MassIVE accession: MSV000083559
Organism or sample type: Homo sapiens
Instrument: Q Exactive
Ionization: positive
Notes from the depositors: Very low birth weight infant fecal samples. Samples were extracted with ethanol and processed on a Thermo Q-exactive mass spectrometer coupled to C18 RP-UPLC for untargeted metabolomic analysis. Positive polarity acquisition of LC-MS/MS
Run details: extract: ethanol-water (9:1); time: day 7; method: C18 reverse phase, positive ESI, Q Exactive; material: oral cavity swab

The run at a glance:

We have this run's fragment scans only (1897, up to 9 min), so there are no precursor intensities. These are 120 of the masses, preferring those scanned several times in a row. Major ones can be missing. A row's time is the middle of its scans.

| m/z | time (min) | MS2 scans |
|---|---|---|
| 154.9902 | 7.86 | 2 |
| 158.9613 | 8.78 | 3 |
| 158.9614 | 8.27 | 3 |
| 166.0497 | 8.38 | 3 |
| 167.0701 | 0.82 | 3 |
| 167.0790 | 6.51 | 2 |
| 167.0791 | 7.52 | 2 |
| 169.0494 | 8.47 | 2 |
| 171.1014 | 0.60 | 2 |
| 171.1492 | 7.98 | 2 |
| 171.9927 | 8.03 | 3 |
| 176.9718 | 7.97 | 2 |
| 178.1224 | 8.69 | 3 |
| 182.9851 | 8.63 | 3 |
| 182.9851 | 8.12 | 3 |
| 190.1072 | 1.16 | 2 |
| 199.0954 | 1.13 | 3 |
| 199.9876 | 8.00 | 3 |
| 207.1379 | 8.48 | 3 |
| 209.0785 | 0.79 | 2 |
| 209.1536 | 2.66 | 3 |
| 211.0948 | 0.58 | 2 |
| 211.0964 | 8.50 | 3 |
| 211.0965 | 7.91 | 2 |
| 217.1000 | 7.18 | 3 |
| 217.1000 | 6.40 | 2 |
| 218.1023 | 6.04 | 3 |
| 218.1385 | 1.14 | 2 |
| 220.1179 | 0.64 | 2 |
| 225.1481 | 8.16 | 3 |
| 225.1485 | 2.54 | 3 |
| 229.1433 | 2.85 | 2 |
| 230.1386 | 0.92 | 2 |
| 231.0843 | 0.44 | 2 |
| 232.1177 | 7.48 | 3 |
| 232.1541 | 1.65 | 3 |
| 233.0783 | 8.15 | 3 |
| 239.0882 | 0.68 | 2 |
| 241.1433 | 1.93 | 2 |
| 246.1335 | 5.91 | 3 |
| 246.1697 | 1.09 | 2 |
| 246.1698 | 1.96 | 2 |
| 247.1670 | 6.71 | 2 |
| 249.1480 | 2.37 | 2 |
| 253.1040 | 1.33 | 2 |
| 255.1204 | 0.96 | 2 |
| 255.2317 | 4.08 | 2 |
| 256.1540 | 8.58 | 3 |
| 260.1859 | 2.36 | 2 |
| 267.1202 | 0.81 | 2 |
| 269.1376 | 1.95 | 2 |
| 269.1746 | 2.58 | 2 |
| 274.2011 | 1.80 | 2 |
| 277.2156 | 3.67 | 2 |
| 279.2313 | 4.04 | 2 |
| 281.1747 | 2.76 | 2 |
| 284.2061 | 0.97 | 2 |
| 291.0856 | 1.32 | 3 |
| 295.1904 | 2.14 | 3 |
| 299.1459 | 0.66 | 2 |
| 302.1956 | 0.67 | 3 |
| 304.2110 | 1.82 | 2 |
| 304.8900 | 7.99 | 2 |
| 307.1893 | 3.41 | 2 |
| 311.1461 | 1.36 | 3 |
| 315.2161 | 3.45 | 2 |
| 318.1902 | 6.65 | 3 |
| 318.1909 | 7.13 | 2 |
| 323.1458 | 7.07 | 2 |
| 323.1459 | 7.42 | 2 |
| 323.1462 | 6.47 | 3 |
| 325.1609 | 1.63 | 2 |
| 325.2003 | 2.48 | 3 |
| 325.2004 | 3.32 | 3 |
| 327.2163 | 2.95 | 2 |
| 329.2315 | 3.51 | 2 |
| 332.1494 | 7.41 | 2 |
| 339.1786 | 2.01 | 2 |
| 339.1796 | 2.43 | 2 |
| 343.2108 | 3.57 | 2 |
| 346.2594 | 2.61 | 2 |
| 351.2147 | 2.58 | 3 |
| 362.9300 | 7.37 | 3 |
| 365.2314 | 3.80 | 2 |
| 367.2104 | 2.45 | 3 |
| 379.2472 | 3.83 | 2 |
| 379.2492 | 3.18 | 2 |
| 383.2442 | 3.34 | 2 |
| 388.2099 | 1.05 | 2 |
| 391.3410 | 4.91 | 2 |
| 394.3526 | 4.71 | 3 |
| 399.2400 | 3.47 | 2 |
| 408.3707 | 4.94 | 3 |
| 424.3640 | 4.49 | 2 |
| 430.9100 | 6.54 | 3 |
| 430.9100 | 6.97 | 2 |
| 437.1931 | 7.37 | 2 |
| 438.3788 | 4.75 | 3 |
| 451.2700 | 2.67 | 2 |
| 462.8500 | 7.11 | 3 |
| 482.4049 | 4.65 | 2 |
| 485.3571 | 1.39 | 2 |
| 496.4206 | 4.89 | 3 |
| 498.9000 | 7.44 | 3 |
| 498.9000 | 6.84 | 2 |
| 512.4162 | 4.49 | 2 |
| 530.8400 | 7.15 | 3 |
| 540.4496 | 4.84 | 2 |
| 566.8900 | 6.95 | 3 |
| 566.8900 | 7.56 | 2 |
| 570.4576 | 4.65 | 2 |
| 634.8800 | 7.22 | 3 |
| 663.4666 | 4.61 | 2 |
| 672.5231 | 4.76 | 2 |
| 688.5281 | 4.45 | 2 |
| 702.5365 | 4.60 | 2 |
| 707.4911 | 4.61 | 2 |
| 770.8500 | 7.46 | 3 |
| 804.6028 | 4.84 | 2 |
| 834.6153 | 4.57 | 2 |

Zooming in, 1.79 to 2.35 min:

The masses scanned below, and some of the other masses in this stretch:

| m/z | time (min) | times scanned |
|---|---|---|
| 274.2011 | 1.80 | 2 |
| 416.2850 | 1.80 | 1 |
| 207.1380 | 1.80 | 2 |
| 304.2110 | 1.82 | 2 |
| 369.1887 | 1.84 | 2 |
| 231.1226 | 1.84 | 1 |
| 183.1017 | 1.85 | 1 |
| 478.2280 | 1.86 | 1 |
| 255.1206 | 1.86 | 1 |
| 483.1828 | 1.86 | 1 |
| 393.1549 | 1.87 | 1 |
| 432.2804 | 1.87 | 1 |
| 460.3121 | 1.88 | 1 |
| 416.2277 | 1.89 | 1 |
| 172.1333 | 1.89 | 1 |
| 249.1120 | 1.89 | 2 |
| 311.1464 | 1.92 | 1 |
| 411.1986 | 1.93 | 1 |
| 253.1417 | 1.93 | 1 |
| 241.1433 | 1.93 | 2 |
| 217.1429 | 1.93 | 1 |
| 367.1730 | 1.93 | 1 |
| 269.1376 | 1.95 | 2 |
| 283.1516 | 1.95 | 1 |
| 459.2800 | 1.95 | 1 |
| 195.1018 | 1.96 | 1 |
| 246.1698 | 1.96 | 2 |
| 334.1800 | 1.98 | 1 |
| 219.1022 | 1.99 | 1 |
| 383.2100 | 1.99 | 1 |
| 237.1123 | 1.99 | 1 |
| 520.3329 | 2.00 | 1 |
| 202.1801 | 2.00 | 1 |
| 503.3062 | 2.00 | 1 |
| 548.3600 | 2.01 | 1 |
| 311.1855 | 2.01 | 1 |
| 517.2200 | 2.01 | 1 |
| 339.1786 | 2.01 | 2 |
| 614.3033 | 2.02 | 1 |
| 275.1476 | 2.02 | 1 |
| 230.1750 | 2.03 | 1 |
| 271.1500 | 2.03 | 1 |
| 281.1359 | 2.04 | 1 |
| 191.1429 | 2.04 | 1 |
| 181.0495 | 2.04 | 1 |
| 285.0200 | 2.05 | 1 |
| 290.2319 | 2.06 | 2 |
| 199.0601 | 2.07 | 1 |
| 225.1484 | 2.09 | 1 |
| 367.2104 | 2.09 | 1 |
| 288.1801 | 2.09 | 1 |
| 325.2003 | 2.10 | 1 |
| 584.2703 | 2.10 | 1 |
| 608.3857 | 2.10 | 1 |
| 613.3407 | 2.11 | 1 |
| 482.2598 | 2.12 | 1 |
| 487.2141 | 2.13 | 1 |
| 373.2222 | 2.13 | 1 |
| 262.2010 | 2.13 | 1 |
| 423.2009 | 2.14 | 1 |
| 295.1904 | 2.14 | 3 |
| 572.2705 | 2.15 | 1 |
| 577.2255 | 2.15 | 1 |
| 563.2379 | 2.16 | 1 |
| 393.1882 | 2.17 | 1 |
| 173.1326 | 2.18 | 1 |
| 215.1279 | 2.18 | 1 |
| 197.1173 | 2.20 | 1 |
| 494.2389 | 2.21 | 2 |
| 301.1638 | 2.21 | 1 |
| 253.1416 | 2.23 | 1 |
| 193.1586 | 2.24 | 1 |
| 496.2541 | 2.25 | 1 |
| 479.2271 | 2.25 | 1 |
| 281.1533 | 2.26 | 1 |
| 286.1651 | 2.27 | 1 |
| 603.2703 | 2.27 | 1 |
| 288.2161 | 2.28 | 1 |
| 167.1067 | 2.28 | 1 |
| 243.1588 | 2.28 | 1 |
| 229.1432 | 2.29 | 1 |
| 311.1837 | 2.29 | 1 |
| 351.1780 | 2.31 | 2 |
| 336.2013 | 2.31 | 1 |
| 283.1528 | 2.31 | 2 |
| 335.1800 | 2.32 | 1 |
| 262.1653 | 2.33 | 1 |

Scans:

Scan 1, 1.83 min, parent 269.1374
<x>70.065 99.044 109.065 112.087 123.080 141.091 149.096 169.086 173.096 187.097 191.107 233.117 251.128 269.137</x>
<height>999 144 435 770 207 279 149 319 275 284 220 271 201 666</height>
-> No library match. Formula: undetermined. Losses from the precursor: H2O to 251.128, 2 H2O to 233.117. Low-mass fragments fit 149.096 C10H13O+, 109.065 C7H9O+, 70.065 C4H8N+. Commonly read as 70.065 (proline immonium), though other structures fit.

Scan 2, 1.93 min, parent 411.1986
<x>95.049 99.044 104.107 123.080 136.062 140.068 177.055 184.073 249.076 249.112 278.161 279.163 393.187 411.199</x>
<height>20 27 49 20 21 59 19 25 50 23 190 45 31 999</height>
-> Composition C19H32NaO8+; not identified further. This ion alone may not settle the call.

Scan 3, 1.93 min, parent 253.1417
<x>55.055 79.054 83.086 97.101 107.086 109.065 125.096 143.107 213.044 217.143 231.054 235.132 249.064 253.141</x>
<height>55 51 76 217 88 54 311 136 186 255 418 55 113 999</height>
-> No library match. Formula: undetermined. Losses from the precursor: H2O to 235.132. Low-mass fragments fit 107.086 C8H11+, 97.101 C7H13+, 83.086 C6H11+, 79.054 C6H7+, 55.055 C4H7+.

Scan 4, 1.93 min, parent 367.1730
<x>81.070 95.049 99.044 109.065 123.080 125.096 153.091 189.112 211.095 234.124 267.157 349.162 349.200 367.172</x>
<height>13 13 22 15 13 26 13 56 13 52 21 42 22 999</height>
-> Best ion formula, uncertain: C17H28NaO7+. (p = 0.61).
Peak formulas, by exact mass: 367.172: C17H28NaO7+ (precursor); 349.162: C17H26NaO6+ (H2O lost); 267.157: C13H24NaO4+; 211.095: C9H16NaO4+; 189.112: C9H17O4+; 153.091: C9H13O2+; 109.065: C7H9O+; 99.044: C5H7O2+; 95.049: C6H7O+; 81.070: C6H9+

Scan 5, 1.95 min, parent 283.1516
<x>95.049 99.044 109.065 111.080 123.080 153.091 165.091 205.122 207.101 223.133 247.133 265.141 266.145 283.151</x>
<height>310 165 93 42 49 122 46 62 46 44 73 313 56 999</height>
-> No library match. Formula: undetermined. Losses from the precursor: H2O to 265.141.

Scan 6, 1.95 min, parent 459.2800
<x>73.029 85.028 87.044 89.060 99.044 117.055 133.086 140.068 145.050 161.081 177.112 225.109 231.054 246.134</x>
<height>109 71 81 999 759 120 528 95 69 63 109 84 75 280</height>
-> Likely decaethylene glycol, OCCOCCOCCOCCOCCOCCOCCOCCOCCOCCO (C20H42O11, [M+H]+). (p = 0.73). Class: Organooxygen compounds.
Peak formulas, by exact mass: 177.112: C8H17O4+ (*CCOCCOCCOCCO); 161.081: C7H13O4+; 145.050: C6H9O4+; 133.086: C6H13O3+ (*CCOCCOCCO); 117.055: C5H9O3+; 99.044: C5H7O2+; 89.060: C4H9O2+ (*CCOCCO); 87.044: C4H7O2+; 85.028: C4H5O2+; 73.029: C3H5O2+
Chance of each structure for C20H42O11 [M+H]+: decaethylene glycol, OCCOCCOCCOCCOCCOCCOCCOCCOCCOCCO (73%); not listed (27%)

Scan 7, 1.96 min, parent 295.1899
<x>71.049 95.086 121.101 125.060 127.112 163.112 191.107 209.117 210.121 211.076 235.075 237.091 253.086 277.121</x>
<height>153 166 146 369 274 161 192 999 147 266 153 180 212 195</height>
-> Likely formula C17H26O4 ([M+H]+, ion C17H27O4+). (p = 0.75).
Peak formulas, by exact mass: 209.117: C12H17O3+ (C5H10O lost); 191.107: C12H15O2+; 163.112: C11H15O+; 127.112: C8H15O+; 125.060: C7H9O2+; 95.086: C7H11+; 71.049: C4H7O+

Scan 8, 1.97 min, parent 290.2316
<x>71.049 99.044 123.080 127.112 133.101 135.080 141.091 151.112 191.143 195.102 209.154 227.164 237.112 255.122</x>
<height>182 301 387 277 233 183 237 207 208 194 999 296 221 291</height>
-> Likely formula C15H28O4 ([M+NH4]+, ion C15H32NO4+). (p = 0.81).
Peak formulas, by exact mass: 227.164: C13H23O3+; 209.154: C13H21O2+; 191.143: C13H19O+; 151.112: C10H15O+; 141.091: C8H13O2+; 135.080: C9H11O+; 133.101: C10H13+; 127.112: C8H15O+; 99.044: C5H7O2+; 71.049: C4H7O+

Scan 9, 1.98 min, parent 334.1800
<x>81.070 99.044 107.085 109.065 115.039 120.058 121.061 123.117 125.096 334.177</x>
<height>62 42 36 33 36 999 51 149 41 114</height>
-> Best ion formula, uncertain: C16H29ClNO4+. This scan alone may not settle the call. (p = 0.63).
Peak formulas, by exact mass: 334.177: C16H29ClNO4+ (precursor); 123.117: C9H15+; 120.058: C5H11ClN+; 99.044: C5H7O2+; 81.070: C6H9+

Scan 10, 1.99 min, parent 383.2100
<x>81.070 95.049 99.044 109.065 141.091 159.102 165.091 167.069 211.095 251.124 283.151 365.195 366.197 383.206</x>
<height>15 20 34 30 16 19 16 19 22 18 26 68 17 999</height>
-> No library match. Formula: undetermined. Low-mass fragments fit 159.102 C8H15O3+, 141.091 C8H13O2+, 99.044 C5H7O2+, 95.049 C6H7O+, 81.070 C6H9+.

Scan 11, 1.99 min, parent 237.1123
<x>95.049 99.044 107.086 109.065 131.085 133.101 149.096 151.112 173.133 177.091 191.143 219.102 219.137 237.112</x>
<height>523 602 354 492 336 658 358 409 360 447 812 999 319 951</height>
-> Likely formula C13H16O4 ([M+H]+, ion C13H17O4+). (p = 0.84).
Peak formulas, by exact mass: 237.112: C13H17O4+ (precursor); 219.102: C13H15O3+ (H2O lost); 177.091: C11H13O2+ (C2H4O2 lost); 151.112: C10H15O+ (C3H2O3 lost); 149.096: C10H13O+ (C3H4O3 lost); 133.101: C10H13+; 131.085: C10H11+; 109.065: C7H9O+; 107.086: C8H11+; 99.044: C5H7O2+; 95.049: C6H7O+

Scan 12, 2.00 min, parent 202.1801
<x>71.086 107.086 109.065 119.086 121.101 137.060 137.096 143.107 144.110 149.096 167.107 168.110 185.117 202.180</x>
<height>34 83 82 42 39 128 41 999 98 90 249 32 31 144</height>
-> Likely Hexanoylcholine, CCCCCC(=O)OCC[N+](C)(C)C (C11H24NO2, [M]+). (p = 0.71). Class: Organonitrogen compounds.
Peak formulas, by exact mass: 202.180: C11H24NO2+ (precursor); 143.107: C8H15O2+ (*CCOC(=O)CCCCC); 109.065: C7H9O+; 107.086: C8H11+
Chance of each structure for C11H24NO2 [M]+: Hexanoylcholine, CCCCCC(=O)OCC[N+](C)(C)C (71%); not listed (29%)

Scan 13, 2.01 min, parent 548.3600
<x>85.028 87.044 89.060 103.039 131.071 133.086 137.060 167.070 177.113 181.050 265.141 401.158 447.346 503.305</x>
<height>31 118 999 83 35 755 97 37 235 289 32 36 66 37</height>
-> Likely formula C24H50O12 ([M+NH4]+, ion C24H54NO12+). (p = 0.89). Class: Organooxygen compounds.
Peak formulas, by exact mass: 181.050: C9H9O4+; 177.113: C8H17O4+; 137.060: C8H9O2+; 133.086: C6H13O3+; 103.039: C4H7O3+; 89.060: C4H9O2+; 87.044: C4H7O2+

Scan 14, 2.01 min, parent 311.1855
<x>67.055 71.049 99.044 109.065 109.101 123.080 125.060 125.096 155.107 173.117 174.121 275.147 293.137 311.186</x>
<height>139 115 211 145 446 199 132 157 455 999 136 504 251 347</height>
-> Best ion formula, uncertain: C17H27O5+. This ion alone may not settle the call. (p = 0.89).
Peak formulas, by exact mass: 311.186: C17H27O5+ (precursor); 173.117: C9H17O3+; 155.107: C9H15O2+; 125.060: C7H9O2+; 109.101: C8H13+; 109.065: C7H9O+; 99.044: C5H7O2+; 71.049: C4H7O+; 67.055: C5H7+

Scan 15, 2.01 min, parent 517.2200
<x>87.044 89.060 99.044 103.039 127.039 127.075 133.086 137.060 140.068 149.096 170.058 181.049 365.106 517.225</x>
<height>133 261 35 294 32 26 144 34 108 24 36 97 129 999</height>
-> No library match. Formula: undetermined. Low-mass fragments fit 103.039 C4H7O3+, 99.044 C5H7O2+, 89.060 C4H9O2+, 87.044 C4H7O2+. Commonly read as 89.060 (polyethylene glycol unit), though other structures fit.

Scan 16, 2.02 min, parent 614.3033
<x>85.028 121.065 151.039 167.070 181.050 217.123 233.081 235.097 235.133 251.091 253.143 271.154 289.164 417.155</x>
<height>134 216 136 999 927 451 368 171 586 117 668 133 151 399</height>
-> Tentatively CC(CC=CCC(C)C(CC(=O)O)OC1OC(COC2OC(C)C(O)C(O)C2O)C(O)C(O)C1O)C(O)CC(=O)O or a related isomer (C26H44O15, [M+NH4]+). (p = 0.51).
Peak formulas, by exact mass: 289.164: C14H25O6+; 271.154: C14H23O5+; 253.143: C14H21O4+; 251.091: C13H15O5+; 235.133: C14H19O3+; 235.097: C13H15O4+; 233.081: C13H13O4+; 217.123: C14H17O2+; 181.050: C9H9O4+; 167.070: C9H11O3+; 151.039: C8H7O3+; 121.065: C8H9O+; 85.028: C4H5O2+
Chance of each structure for C26H44O15 [M+NH4]+: CC(CC=CCC(C)C(CC(=O)O)OC1OC(COC2OC(C)C(O)C(O)C2O)C(O)C(O)C1O)C(O)CC(=O)O (12%); not listed (88%)

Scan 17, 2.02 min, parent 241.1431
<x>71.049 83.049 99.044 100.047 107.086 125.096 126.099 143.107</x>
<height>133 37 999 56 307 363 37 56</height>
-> Likely formula C13H20O4 ([M+H]+, ion C13H21O4+). (p = 0.85).
Peak formulas, by exact mass: 143.107: C8H15O2+ (C5H6O2 lost); 107.086: C8H11+; 99.044: C5H7O2+; 71.049: C4H7O+
Chance of each structure for C13H20O4 [M+H]+: 6,6-dimethylundecane-2,5,7,10-tetrone, CC(=O)CCC(=O)C(C)(C)C(=O)CCC(C)=O (in silico) (13%); tridecane-2,5,9,12-tetrone, CC(=O)CCC(=O)CCCC(=O)CCC(C)=O (8%); CC12CCC3(OO1)C(C)(C)CCC(=O)C3(C)O2 (3%); not listed (76%)

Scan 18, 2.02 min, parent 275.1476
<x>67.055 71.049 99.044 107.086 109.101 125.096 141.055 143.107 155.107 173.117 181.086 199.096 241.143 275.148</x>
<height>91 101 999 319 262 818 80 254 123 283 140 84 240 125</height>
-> Likely formula C13H22O6 ([M+H]+, ion C13H23O6+). (p = 0.76).
Peak formulas, by exact mass: 275.148: C13H23O6+ (precursor); 199.096: C10H15O4+ (C3H8O2 lost); 181.086: C10H13O3+; 173.117: C9H17O3+; 155.107: C9H15O2+; 143.107: C8H15O2+; 141.055: C7H9O3+; 109.101: C8H13+; 107.086: C8H11+; 99.044: C5H7O2+; 71.049: C4H7O+; 67.055: C5H7+

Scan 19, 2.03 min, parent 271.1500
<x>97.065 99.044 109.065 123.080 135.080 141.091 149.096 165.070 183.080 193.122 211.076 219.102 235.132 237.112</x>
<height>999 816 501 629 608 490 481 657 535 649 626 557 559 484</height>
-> Best ion formula, uncertain: C12H24NaO5+. Possibly formed in the source. (p = 0.72).
Peak formulas, by exact mass: 193.122: C12H17O2+; 149.096: C10H13O+; 141.091: C8H13O2+; 135.080: C9H11O+; 109.065: C7H9O+; 99.044: C5H7O2+; 97.065: C6H9O+

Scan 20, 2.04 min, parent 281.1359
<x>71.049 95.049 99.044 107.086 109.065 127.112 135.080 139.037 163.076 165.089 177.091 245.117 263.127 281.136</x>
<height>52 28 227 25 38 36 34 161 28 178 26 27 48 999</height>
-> Likely formula C13H22O5 ([M+Na]+, ion C13H22NaO5+). (p = 0.81).
Peak formulas, by exact mass: 281.136: C13H22NaO5+ (precursor); 177.091: C11H13O2+; 165.089: C8H14NaO2+; 163.076: C10H11O2+; 139.037: C5H8NaO3+; 135.080: C9H11O+; 127.112: C8H15O+; 109.065: C7H9O+; 107.086: C8H11+; 99.044: C5H7O2+; 95.049: C6H7O+; 71.049: C4H7O+

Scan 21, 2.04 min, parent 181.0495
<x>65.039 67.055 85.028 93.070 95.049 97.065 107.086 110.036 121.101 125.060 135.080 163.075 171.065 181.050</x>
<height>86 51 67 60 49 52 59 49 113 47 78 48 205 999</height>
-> Tentatively Syringic acid, COc1cc(C(=O)O)cc(OC)c1O (C9H10O5, [M+H-H2O]+). (p = 0.56).
Peak formulas, by exact mass: 181.050: C9H9O4+ (precursor); 125.060: C7H9O2+ (C2O2 lost); 110.036: C6H6O2+•; 97.065: C6H9O+ (C3O3 lost); 95.049: C6H7O+ (C3H2O3 lost); 93.070: C7H9+ (C2O4 lost); 85.028: C4H5O2+ (C5H4O2 lost); 67.055: C5H7+; 65.039: C5H5+
Chance of each structure for C9H10O5 [M+H-H2O]+: Syringic acid, COc1cc(C(=O)O)cc(OC)c1O (56%); 3-Hydroxy-4,5-dimethoxybenzoic acid, COc1cc(C(=O)O)cc(O)c1OC (5%); not listed (39%)

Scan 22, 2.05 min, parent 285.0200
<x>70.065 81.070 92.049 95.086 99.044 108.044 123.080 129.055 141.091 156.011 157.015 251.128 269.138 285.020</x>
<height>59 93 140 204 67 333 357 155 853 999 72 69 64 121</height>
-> Tentatively Sulfachloropyridazine, Nc1ccc(S(=O)(=O)Nc2ccc(Cl)nn2)cc1 or a related isomer (C10H9ClN4O2S, [M+H]+).

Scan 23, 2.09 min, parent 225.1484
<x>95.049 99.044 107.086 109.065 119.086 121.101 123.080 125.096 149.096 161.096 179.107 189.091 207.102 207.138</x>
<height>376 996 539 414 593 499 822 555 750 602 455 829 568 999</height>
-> Likely formula C13H20O3 ([M+H]+, ion C13H21O3+). (p = 0.89).
Peak formulas, by exact mass: 207.138: C13H19O2+ (H2O lost); 179.107: C11H15O2+ (C2H6O lost); 161.096: C11H13O+; 149.096: C10H13O+ (C3H8O2 lost); 119.086: C9H11+; 109.065: C7H9O+; 107.086: C8H11+; 99.044: C5H7O2+; 95.049: C6H7O+

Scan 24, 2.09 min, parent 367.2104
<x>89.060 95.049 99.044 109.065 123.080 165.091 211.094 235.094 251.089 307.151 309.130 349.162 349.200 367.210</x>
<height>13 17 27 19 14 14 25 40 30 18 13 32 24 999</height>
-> Likely formula C20H30O6 ([M+H]+, ion C20H31O6+). This scan alone may not settle the call. (p = 0.75).
Peak formulas, by exact mass: 367.210: C20H31O6+ (precursor); 349.200: C20H29O5+ (H2O lost); 165.091: C10H13O2+; 109.065: C7H9O+; 99.044: C5H7O2+; 95.049: C6H7O+; 89.060: C4H9O2+

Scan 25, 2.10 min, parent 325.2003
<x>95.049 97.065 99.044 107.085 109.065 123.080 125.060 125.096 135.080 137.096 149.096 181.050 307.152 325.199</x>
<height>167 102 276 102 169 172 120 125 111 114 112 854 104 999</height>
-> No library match. Formula candidates: C18H29O5+ 0.90. Under C18H29O5+: peaks explained: 181.050 C9H9O4+, 149.096 C10H13O+, 137.096 C9H13O+, 135.080 C9H11O+, 125.060 C7H9O2+, 109.065 C7H9O+, 107.085 C8H11+, 99.044 C5H7O2+, 97.065 C6H9O+, 95.049 C6H7O+.

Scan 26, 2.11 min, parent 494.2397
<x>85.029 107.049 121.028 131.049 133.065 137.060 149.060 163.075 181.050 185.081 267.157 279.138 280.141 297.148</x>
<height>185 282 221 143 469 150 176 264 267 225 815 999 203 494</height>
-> Likely formula C25H32O9 ([M+NH4]+, ion C25H36NO9+). (p = 0.95).
Peak formulas, by exact mass: 297.148: C19H21O3+; 185.081: C9H13O4+; 181.050: C9H9O4+; 163.075: C10H11O2+; 149.060: C9H9O2+; 137.060: C8H9O2+; 133.065: C9H9O+; 131.049: C9H7O+; 121.028: C7H5O2+; 107.049: C7H7O+; 85.029: C4H5O2+

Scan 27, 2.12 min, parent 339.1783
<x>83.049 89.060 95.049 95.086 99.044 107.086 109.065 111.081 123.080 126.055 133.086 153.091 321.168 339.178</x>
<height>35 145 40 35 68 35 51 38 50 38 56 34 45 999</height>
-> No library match. Formula: undetermined. Losses from the precursor: H2O to 321.168. Low-mass fragments fit 126.055 C6H8NO2+, 111.081 C7H11O+, 107.086 C8H11+, 95.086 C7H11+, 89.060 C4H9O2+, 83.049 C5H7O+. Commonly read as 89.060 (polyethylene glycol unit), though other structures fit.

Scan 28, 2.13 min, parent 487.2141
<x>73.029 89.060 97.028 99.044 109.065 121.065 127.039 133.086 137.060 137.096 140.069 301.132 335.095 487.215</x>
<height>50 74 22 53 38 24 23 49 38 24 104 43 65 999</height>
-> Best ion formula, uncertain: C21H36NaO11+. This scan alone may not settle the call. (p = 0.78).
Peak formulas, by exact mass: 487.215: C21H36NaO11+ (precursor); 335.095: C11H20NaO10+; 137.096: C9H13O+; 137.060: C8H9O2+; 133.086: C6H13O3+; 127.039: C6H7O3+; 121.065: C8H9O+; 109.065: C7H9O+; 99.044: C5H7O2+; 97.028: C5H5O2+; 89.060: C4H9O2+; 73.029: C3H5O2+

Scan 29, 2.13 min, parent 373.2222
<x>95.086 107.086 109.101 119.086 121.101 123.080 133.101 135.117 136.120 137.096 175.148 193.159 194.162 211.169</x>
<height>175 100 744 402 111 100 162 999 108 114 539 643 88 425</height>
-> Likely formula C19H32O7 ([M+H]+, ion C19H33O7+). (p = 0.98). Class: Fatty Acyls.
Peak formulas, by exact mass: 211.169: C13H23O2+; 193.159: C13H21O+; 175.148: C13H19+; 137.096: C9H13O+; 135.117: C10H15+; 133.101: C10H13+; 119.086: C9H11+; 109.101: C8H13+; 107.086: C8H11+; 95.086: C7H11+
Chance of each structure for C19H32O7 [M+H]+: CC1=CC(=O)CC(C)(C)C1CCC(C)OC1OC(CO)C(O)C(O)C1O (12%); not listed (88%)

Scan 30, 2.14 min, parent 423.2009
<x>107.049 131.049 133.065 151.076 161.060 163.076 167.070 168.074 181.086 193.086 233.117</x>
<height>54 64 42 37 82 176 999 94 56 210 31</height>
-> Tentatively 5,5'-Dimethoxysecoisolariciresinol, COc1cc(CC(CO)C(CO)Cc2cc(OC)c(O)c(OC)c2)cc(OC)c1O (C22H30O8, [M+H]+). (p = 0.56). Class: Dibenzylbutane lignans.
Peak formulas, by exact mass: 193.086: C11H13O3+; 181.086: C10H13O3+; 167.070: C9H11O3+; 163.076: C10H11O2+; 161.060: C10H9O2+; 133.065: C9H9O+; 131.049: C9H7O+; 107.049: C7H7O+
Chance of each structure for C22H30O8 [M+H]+: 5,5'-Dimethoxysecoisolariciresinol, COc1cc(CC(CO)C(CO)Cc2cc(OC)c(O)c(OC)c2)cc(OC)c1O (56%); COc1cc(CC(O)C(O)CC(O)CCc2cc(OC)c(O)c(OC)c2)ccc1O (4%); not listed (40%)

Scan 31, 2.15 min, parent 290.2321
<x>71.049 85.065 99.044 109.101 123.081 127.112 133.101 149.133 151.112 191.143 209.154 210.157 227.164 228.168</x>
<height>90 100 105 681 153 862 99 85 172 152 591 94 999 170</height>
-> Likely formula C15H28O4 ([M+NH4]+, ion C15H32NO4+). (p = 0.85).
Peak formulas, by exact mass: 227.164: C13H23O3+; 209.154: C13H21O2+; 191.143: C13H19O+; 151.112: C10H15O+; 149.133: C11H17+; 133.101: C10H13+; 127.112: C8H15O+; 109.101: C8H13+; 99.044: C5H7O2+; 85.065: C5H9O+; 71.049: C4H7O+

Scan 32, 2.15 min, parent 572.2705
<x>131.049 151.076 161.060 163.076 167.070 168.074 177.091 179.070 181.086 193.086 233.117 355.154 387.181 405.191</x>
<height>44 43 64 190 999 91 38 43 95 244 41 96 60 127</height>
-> Tentatively Ssioriside, COc1cc(CC(CO)C(COC2OCC(O)C(O)C2O)Cc2cc(OC)c(O)c(OC)c2)cc(OC)c1O or a related isomer (C27H38O12, [M+NH4]+). (p = 0.69). Class: Lignan glycosides.
Peak formulas, by exact mass: 405.191: C22H29O7+; 233.117: C14H17O3+; 193.086: C11H13O3+; 181.086: C10H13O3+; 179.070: C10H11O3+; 167.070: C9H11O3+; 163.076: C10H11O2+; 161.060: C10H9O2+; 151.076: C9H11O2+; 131.049: C9H7O+

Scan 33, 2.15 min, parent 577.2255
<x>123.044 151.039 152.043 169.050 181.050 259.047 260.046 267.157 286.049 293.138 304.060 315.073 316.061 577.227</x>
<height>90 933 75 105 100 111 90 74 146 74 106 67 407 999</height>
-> Appears at about the same time as scan 32, and the two masses fit one molecule, C27H38O12, as [M+NH4]+ there and [M+Na]+ here. The ion is then C27H38NaO12+.
Peak formulas, by exact mass: 577.227: C27H38NaO12+ (precursor); 315.073: C13H15O9+; 304.060: C15H12O7+•; 293.138: C16H21O5+; 267.157: C13H24NaO4+; 181.050: C9H9O4+; 169.050: C8H9O4+; 151.039: C8H7O3+; 123.044: C7H7O2+
Chance of each structure for C27H38O12 [M+Na]+: Ssioriside, COc1cc(CC(CO)C(COC2OCC(O)C(O)C2O)Cc2cc(OC)c(O)c(OC)c2)cc(OC)c1O (34%); not listed (66%)

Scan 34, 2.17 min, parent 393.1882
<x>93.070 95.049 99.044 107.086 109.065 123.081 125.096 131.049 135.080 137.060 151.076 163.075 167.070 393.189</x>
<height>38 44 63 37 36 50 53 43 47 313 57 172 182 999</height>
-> Best ion formula, uncertain: C19H30NaO7+. This ion alone may not settle the call. (p = 0.86).
Peak formulas, by exact mass: 393.189: C19H30NaO7+ (precursor); 167.070: C9H11O3+; 163.075: C10H11O2+; 151.076: C9H11O2+; 137.060: C8H9O2+; 135.080: C9H11O+; 131.049: C9H7O+; 109.065: C7H9O+; 107.086: C8H11+; 99.044: C5H7O2+; 95.049: C6H7O+; 93.070: C7H9+

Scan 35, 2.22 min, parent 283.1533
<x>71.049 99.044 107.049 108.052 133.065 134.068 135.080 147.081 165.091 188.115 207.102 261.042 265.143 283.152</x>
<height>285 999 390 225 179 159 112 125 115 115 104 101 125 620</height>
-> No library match. Formula candidates: C15H23O5+ 0.81. Under C15H23O5+: peaks explained: 265.143 C15H21O4+, 207.102 C12H15O3+, 165.091 C10H13O2+, 147.081 C10H11O+, 135.080 C9H11O+, 133.065 C9H9O+, 107.049 C7H7O+, 99.044 C5H7O2+, 71.049 C4H7O+. Losses from the precursor: H2O to 265.143.

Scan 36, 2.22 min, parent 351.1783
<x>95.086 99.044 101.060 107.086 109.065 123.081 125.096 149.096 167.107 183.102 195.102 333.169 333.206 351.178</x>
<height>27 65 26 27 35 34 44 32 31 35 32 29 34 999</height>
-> Likely formula C17H28O6 ([M+Na]+, ion C17H28NaO6+). (p = 0.90).
Peak formulas, by exact mass: 351.178: C17H28NaO6+ (precursor); 333.169: C17H26NaO5+ (H2O lost); 195.102: C11H15O3+; 183.102: C10H15O3+; 167.107: C10H15O2+; 149.096: C10H13O+; 109.065: C7H9O+; 107.086: C8H11+; 101.060: C5H9O2+; 99.044: C5H7O2+; 95.086: C7H11+

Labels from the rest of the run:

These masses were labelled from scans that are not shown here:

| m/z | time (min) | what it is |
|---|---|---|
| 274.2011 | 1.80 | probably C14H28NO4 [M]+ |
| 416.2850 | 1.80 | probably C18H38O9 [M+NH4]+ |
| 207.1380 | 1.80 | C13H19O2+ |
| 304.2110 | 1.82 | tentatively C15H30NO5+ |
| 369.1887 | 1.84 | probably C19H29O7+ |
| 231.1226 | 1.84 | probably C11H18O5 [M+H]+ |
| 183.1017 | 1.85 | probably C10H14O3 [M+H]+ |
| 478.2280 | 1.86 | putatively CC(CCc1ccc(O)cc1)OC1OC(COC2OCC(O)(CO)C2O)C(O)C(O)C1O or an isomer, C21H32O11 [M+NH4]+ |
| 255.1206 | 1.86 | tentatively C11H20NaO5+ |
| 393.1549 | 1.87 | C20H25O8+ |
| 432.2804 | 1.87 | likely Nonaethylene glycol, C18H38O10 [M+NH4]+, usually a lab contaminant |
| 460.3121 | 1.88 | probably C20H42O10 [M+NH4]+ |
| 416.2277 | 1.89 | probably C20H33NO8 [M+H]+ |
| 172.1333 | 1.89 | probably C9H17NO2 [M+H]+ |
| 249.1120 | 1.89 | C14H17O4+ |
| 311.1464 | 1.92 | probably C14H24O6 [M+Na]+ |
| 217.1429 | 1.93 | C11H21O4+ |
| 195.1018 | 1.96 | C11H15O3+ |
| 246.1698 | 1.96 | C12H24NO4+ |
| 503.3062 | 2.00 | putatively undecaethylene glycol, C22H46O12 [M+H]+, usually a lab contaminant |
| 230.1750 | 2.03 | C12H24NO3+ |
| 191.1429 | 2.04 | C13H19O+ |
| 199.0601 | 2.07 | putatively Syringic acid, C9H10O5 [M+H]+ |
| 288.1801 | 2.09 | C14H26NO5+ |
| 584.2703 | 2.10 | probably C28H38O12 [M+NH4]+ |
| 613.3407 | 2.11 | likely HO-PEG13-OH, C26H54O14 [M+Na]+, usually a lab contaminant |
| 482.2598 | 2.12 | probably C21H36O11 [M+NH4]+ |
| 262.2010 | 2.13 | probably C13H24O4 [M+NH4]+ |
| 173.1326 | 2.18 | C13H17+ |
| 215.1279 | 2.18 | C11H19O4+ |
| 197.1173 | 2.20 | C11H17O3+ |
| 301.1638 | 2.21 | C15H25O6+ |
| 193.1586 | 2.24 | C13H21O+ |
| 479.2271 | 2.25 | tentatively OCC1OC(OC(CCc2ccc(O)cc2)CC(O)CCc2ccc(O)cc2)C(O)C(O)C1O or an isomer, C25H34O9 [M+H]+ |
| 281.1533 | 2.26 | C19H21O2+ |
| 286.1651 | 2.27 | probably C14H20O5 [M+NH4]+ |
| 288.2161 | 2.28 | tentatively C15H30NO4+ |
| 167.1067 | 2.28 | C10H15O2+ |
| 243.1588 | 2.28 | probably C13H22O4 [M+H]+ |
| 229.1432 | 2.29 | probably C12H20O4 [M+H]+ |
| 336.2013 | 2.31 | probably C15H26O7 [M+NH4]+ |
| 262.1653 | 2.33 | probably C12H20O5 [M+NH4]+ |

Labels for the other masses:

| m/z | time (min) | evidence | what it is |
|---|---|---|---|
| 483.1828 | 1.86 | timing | probably [M+Na]+ of the molecule that gives 478.2280 (C21H32O11) |
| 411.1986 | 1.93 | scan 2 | probably C19H32NaO8+ |
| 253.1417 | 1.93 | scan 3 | unlabelled |
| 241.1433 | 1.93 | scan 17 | probably C13H20O4 [M+H]+ |
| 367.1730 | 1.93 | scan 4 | tentatively C17H28NaO7+ |
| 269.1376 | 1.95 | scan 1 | unlabelled |
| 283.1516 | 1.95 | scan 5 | unlabelled |
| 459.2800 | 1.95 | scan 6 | likely decaethylene glycol, C20H42O11 [M+H]+, usually a lab contaminant |
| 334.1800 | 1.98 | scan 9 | tentatively C16H29ClNO4+ |
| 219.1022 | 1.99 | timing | probably [M+H-H2O]+ of the molecule that gives 237.1123 (C13H16O4) |
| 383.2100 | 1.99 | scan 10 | unlabelled |
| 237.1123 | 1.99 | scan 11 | probably C13H16O4 [M+H]+ |
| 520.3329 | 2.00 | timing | probably [M+NH4]+ of the molecule that gives 503.3062 (putatively undecaethylene glycol), usually a lab contaminant |
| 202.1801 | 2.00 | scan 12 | likely Hexanoylcholine, C11H24NO2 [M]+ |
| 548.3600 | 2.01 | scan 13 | probably C24H50O12 [M+NH4]+ |
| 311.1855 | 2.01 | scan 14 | tentatively C17H27O5+ |
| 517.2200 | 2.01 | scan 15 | unlabelled |
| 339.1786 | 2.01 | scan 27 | unlabelled |
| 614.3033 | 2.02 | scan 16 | tentatively CC(CC=CCC(C)C(CC(=O)O)OC1OC(COC2OC(C)C(O)C(O)C2O)C(O)C(O)C1O)C(O)CC(=O)O or an isomer, C26H44O15 [M+NH4]+ |
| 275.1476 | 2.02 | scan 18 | probably C13H22O6 [M+H]+ |
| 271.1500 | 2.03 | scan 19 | tentatively C12H24NaO5+ |
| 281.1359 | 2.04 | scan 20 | probably C13H22O5 [M+Na]+ |
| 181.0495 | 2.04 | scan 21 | tentatively Syringic acid, C9H10O5 [M+H-H2O]+ |
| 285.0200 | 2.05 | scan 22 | tentatively Sulfachloropyridazine or an isomer, C10H9ClN4O2S [M+H]+, often an added standard |
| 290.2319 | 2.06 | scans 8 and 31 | probably C15H28O4 [M+NH4]+ |
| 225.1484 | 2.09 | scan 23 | probably C13H20O3 [M+H]+ |
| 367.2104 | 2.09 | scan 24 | probably C20H30O6 [M+H]+ |
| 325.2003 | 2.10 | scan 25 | unlabelled |
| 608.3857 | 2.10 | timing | probably [M+NH4]+ of the molecule that gives 613.3407 (likely HO-PEG13-OH), usually a lab contaminant |
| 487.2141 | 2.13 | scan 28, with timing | probably [M+Na]+ of the molecule that gives 482.2598 (C21H36O11) |
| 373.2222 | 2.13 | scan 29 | probably C19H32O7 [M+H]+ |
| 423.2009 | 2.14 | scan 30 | tentatively 5,5'-Dimethoxysecoisolariciresinol, C22H30O8 [M+H]+ |
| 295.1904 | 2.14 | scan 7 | probably C17H26O4 [M+H]+ |
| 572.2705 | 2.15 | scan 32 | tentatively Ssioriside or an isomer, C27H38O12 [M+NH4]+ |
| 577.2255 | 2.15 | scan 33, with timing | probably [M+Na]+ of the molecule that gives 572.2705 (tentatively Ssioriside or an isomer) |
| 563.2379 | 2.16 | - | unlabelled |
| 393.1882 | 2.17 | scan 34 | tentatively C19H30NaO7+ |
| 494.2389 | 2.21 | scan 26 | probably C25H32O9 [M+NH4]+ |
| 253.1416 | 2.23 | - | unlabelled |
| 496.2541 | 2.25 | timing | probably [M+NH4]+ of the molecule that gives 479.2271 (C25H34O9) |
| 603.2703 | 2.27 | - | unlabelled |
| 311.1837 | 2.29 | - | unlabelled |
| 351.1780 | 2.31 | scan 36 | probably C17H28O6 [M+Na]+ |
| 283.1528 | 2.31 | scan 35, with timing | probably [M+H-2H2O]+ of the molecule that gives 336.2013 (C15H26O7) |
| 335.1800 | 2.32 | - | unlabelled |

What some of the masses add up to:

- At 1.86 min, 2 masses probably come from one molecule, putatively CC(CCc1ccc(O)cc1)OC1OC(COC2OCC(O)(CO)C2O)C(O)C(O)C1O or an isomer (C21H32O11): 478.2280 [M+NH4]+ and 483.1828 [M+Na]+.
- At 1.99 min, 2 masses probably come from one molecule, C13H16O4: 237.1123 [M+H]+ and 219.1022 [M+H-H2O]+.
- At 2.00 min, 2 masses probably come from one molecule, putatively undecaethylene glycol (C22H46O12), usually a lab contaminant: 503.3062 [M+H]+ and 520.3329 [M+NH4]+.
- At 2.11 min, 2 masses probably come from one molecule, likely HO-PEG13-OH (C26H54O14), usually a lab contaminant: 613.3407 [M+Na]+ and 608.3857 [M+NH4]+.
- At 2.12 min, 2 masses probably come from one molecule, C21H36O11: 482.2598 [M+NH4]+ and 487.2141 [M+Na]+.
- At 2.15 min, 2 masses probably come from one molecule, tentatively Ssioriside or an isomer (C27H38O12): 572.2705 [M+NH4]+ and 577.2255 [M+Na]+.
- At 2.25 min, 2 masses probably come from one molecule, tentatively OCC1OC(OC(CCc2ccc(O)cc2)CC(O)CCc2ccc(O)cc2)C(O)C(O)C1O or an isomer (C25H34O9): 479.2271 [M+H]+ and 496.2541 [M+NH4]+.
- At 2.31 min, 2 masses probably come from one molecule, C15H26O7: 336.2013 [M+NH4]+ and 283.1528 [M+H-2H2O]+.